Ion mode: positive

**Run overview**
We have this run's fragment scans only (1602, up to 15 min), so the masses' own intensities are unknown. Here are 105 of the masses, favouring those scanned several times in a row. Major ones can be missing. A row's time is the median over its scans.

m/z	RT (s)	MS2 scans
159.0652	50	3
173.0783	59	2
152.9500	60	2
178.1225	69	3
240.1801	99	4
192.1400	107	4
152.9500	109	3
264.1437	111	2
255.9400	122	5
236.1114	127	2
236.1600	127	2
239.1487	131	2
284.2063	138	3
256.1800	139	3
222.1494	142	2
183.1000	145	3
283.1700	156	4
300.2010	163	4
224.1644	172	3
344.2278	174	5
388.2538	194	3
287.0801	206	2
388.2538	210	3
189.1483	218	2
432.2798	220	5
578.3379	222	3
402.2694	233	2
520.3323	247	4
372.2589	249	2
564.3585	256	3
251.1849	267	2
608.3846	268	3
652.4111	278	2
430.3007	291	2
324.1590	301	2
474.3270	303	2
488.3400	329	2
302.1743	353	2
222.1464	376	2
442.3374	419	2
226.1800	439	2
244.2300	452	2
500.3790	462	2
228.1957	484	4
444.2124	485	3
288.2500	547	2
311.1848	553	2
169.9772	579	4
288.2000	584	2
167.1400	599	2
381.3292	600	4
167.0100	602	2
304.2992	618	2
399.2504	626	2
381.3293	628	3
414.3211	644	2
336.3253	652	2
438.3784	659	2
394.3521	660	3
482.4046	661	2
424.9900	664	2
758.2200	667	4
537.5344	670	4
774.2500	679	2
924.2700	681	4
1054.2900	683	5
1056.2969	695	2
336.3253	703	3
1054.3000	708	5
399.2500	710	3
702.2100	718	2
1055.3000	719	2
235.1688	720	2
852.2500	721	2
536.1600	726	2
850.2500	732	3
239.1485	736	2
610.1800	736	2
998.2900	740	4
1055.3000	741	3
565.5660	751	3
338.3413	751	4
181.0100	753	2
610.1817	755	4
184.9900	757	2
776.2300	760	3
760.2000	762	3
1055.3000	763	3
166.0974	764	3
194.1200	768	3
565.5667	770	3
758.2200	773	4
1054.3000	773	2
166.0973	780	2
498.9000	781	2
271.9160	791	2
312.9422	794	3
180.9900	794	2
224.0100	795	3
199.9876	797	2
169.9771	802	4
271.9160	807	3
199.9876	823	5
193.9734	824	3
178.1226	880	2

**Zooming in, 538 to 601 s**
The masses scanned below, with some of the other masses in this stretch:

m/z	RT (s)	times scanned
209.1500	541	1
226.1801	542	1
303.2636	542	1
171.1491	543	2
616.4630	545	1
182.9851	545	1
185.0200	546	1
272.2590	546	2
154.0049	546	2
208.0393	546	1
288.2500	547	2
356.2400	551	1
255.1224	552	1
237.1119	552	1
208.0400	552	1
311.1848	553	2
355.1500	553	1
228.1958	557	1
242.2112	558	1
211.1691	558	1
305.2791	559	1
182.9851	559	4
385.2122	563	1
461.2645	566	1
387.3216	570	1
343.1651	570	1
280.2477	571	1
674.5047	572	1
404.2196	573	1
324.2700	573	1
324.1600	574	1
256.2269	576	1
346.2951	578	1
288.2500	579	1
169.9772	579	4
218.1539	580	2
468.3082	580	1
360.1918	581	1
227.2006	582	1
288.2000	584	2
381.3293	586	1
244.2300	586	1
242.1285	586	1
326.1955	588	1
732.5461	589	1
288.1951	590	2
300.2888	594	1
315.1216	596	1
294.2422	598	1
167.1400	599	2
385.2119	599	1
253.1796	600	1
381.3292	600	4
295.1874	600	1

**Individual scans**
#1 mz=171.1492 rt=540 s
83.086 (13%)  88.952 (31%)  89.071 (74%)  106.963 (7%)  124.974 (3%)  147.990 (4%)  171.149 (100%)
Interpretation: Likely formula C9H18N2O ([M+H]+, ion C9H19N2O+). Estimated probability 0.82.
Peaks:
  m/z 83.086 C6H11+ (C3H8N2O lost)
  m/z 89.071 C3H9N2O+ (C6H10 lost)
  m/z 171.149 precursor

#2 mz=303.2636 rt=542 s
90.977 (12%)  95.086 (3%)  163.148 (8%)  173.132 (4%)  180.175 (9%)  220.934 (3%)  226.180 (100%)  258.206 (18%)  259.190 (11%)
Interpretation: Best ion formula, uncertain: C16H35N2O3+. Estimated probability 0.60.
Peaks:
  m/z 163.148 C12H19+
  m/z 226.180 C13H24NO2+
  m/z 258.206 C14H28NO3+ (C2H7N lost)

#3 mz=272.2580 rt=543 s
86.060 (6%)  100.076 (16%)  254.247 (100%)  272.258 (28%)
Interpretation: Likely formula C16H33NO2 ([M+H]+, ion C16H34NO2+). Estimated probability 0.81.
Peaks:
  m/z 86.060 C4H8NO+ (C12H26O lost)
  m/z 100.076 C5H10NO+ (C11H24O lost)
  m/z 254.247 C16H32NO+ (H2O lost)
  m/z 272.258 precursor
Ranked candidates for C16H33NO2 [M+H]+:
  0.11 CCCCCCCCCCCCN1CCOC(O)C1 (in silico)
  0.89 not listed

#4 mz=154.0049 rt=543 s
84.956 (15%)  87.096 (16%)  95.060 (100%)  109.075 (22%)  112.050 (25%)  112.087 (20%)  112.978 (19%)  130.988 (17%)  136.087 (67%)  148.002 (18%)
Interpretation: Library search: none. Formula: undetermined.

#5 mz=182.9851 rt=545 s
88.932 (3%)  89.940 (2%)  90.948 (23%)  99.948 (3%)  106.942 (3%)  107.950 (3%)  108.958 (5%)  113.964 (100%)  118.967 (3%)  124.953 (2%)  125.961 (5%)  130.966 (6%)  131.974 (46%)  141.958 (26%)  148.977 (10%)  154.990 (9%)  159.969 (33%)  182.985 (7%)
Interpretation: Reads as inorganic or metal-containing ion. Estimated probability 0.80.

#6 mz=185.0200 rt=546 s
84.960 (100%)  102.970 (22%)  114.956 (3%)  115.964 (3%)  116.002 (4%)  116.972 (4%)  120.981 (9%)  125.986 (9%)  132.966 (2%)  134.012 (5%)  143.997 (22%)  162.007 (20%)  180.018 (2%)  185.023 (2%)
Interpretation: Reads as inorganic or metal-containing ion. Estimated probability 0.80.

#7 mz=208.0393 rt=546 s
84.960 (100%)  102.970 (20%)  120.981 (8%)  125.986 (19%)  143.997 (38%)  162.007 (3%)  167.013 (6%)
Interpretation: Reads as calcium adduct ion (CaC7H10N3O2+). Estimated probability 0.80.

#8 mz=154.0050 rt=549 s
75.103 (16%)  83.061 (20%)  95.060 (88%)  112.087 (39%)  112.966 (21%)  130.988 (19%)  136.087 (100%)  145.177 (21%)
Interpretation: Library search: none. Formula: undetermined.

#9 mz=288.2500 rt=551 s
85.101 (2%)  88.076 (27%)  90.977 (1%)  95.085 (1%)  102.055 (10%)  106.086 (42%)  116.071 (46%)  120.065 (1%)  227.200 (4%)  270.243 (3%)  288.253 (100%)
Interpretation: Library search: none. Formula: undetermined. Small ions: 88.076 C4H10NO+.

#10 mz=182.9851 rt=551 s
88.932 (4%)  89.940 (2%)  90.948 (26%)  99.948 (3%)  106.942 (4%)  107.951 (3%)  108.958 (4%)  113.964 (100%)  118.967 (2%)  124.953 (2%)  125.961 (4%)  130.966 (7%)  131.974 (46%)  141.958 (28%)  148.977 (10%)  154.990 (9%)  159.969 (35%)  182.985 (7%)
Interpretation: Reads as iron adduct ion (FeC5H7N2O2+). Estimated probability 0.91.

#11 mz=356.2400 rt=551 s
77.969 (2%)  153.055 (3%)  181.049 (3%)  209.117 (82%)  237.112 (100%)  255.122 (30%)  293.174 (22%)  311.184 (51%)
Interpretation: Best ion formula, uncertain: C17H35NNaO5+. Another ion of the same compound would help confirm this.

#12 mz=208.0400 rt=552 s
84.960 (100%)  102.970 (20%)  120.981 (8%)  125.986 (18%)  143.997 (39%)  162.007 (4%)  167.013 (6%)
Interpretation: Reads as calcium adduct ion (CaC7H10N3O2+). Estimated probability 0.80.

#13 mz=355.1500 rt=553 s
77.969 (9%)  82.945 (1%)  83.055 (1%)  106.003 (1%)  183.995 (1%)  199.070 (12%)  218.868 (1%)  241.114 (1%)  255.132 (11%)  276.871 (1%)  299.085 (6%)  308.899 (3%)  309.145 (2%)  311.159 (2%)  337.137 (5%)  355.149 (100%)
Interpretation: The ion is C19H24NaO5+. Another ion of the same compound would help confirm this.

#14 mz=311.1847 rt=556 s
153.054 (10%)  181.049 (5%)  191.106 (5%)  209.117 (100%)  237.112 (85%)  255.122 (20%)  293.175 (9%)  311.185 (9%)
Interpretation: Best ion formula, uncertain: C17H27O5+. Estimated probability 0.83.
Peaks:
  m/z 153.054 C8H9O3+ (C9H18O2 lost)
  m/z 181.049 C9H9O4+ (C8H18O lost)
  m/z 191.106 C12H15O2+ (C5H12O3 lost)
  m/z 209.117 C12H17O3+ (C5H10O2 lost)
  m/z 237.112 C13H17O4+ (C4H10O lost)
  m/z 255.122 C13H19O5+ (C4H8 lost)
  m/z 293.175 C17H25O4+ (H2O lost)
  m/z 311.185 precursor

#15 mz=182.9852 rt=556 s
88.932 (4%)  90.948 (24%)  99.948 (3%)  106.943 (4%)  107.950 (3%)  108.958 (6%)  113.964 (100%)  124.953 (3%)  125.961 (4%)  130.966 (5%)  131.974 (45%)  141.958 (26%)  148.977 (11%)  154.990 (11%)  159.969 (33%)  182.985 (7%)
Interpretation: Reads as iron adduct ion (FeC5H7N2O2+). Estimated probability 0.91.

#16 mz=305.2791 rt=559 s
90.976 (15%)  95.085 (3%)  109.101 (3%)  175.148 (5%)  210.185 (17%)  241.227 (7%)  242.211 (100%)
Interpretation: Best ion formula, uncertain: C16H37N2O3+. Another ion of the same compound would help confirm this. Estimated probability 0.53.
Peaks:
  m/z 210.185 C13H24NO+
  m/z 241.227 C14H29N2O+
  m/z 242.211 C14H28NO2+

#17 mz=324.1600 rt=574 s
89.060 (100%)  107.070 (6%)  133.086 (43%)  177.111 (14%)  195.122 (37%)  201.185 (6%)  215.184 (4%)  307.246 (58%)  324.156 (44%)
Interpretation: Likely formula C15H27NO3S ([M+Na]+, ion C15H27NNaO3S+). Another ion of the same compound would help confirm this. Estimated probability 0.86.
Peaks:
  m/z 107.070 C4H11O3+
  m/z 201.185 C12H25O2+ (C3H2NNaOS lost)

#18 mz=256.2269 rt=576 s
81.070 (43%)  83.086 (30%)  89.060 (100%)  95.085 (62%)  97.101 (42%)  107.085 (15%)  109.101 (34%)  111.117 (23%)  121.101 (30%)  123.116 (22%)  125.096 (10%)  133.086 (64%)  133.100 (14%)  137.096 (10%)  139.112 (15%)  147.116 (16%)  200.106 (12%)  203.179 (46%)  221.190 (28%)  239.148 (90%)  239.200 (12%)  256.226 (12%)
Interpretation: Likely formula C15H26O2 ([M+NH4]+, ion C15H30NO2+). Estimated probability 0.80.
Peaks:
  m/z 81.070 C6H9+ (C9H21NO2 lost)
  m/z 83.086 C6H11+ (C9H19NO2 lost)
  m/z 95.085 C7H11+ (C8H19NO2 lost)
  m/z 97.101 C7H13+ (C8H17NO2 lost)
  m/z 107.085 C8H11+
  m/z 109.101 C8H13+ (C7H17NO2 lost)
  m/z 111.117 C8H15+ (C7H15NO2 lost)
  m/z 121.101 C9H13+
  m/z 123.116 C9H15+ (C6H15NO2 lost)
  m/z 125.096 C8H13O+ (C7H17NO lost)
  m/z 133.100 C10H13+
  m/z 137.096 C9H13O+
  m/z 139.112 C9H15O+ (C6H15NO lost)
  m/z 203.179 C15H23+ (2 H2O + NH3 lost)
  m/z 221.190 C15H25O+ (H2O + NH3 lost)
  m/z 239.200 C15H27O2+ (NH3 lost)
  m/z 256.226 precursor

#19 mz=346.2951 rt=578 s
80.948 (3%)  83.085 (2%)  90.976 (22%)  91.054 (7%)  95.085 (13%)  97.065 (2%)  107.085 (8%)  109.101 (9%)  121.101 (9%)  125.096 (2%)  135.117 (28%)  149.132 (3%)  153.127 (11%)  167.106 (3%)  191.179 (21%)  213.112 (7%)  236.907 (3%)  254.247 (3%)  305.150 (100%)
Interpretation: Best ion formula, uncertain: C19H40NO4+. This spectrum alone may not be enough to confirm it. Much of the strong signal is not assigned to this ion.

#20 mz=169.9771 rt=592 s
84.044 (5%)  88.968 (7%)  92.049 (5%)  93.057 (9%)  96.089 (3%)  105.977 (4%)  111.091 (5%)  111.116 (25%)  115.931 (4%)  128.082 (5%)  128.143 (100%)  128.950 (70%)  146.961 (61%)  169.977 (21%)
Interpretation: Reads as inorganic or metal-containing ion. Estimated probability 0.80.

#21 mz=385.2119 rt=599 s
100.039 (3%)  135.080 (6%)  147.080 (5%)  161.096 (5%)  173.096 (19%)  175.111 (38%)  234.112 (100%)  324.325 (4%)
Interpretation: Best ion formula, uncertain: C22H29N2O4+. Estimated probability 0.61.
Peaks:
  m/z 135.080 C9H11O+
  m/z 147.080 C10H11O+
  m/z 161.096 C11H13O+
  m/z 173.096 C12H13O+
  m/z 175.111 C12H15O+
  m/z 234.112 C13H16NO3+ (C9H13NO lost)

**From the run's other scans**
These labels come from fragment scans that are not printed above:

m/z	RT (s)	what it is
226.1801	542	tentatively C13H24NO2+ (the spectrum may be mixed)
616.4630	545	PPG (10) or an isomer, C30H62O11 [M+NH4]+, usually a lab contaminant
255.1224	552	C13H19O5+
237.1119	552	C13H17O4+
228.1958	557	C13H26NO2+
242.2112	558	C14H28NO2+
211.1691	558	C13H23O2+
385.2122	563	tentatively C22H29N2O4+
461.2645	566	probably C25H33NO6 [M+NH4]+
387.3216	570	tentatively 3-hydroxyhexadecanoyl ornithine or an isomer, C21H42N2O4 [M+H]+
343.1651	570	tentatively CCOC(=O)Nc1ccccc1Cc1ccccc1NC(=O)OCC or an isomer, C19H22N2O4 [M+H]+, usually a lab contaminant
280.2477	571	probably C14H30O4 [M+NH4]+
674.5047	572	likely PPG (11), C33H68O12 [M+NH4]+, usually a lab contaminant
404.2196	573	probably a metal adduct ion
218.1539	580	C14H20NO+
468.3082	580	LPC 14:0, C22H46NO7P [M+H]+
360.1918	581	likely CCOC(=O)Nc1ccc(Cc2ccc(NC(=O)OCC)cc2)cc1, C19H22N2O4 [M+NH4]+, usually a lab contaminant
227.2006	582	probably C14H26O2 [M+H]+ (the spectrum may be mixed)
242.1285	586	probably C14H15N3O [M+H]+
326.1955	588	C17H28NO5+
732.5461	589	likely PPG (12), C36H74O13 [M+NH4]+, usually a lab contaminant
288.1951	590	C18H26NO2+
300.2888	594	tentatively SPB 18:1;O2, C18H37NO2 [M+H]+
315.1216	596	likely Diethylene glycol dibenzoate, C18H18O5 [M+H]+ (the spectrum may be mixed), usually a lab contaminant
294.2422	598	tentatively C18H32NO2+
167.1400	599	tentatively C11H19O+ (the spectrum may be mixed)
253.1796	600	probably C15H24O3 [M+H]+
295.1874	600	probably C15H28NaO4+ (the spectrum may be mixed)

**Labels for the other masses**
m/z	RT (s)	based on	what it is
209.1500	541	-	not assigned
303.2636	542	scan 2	tentatively C16H35N2O3+
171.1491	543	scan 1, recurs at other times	probably C9H18N2O [M+H]+ (perhaps background, or a peak's tail)
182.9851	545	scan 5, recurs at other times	probably an inorganic or metal-containing ion (perhaps background, or a peak's tail)
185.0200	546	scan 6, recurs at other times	probably an inorganic or metal-containing ion (perhaps background, or a peak's tail)
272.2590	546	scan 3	probably C16H33NO2 [M+H]+
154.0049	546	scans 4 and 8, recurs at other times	not assigned (perhaps background, or a peak's tail)
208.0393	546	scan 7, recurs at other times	probably a calcium adduct ion (perhaps background, or a peak's tail)
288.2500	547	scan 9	not assigned
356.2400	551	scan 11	tentatively C17H35NNaO5+
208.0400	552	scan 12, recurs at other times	probably a calcium adduct ion (perhaps background, or a peak's tail)
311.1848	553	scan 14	tentatively C17H27O5+
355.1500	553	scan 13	probably C19H24NaO5+
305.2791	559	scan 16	tentatively C16H37N2O3+
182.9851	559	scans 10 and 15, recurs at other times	probably an iron adduct ion (perhaps background, or a peak's tail)
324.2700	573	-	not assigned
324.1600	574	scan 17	probably C15H27NO3S [M+Na]+
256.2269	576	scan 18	probably C15H26O2 [M+NH4]+
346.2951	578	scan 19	tentatively C19H40NO4+ (the spectrum may be mixed)
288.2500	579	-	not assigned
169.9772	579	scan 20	probably an inorganic or metal-containing ion
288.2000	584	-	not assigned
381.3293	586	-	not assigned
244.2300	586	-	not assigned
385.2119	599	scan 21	tentatively C22H29N2O4+
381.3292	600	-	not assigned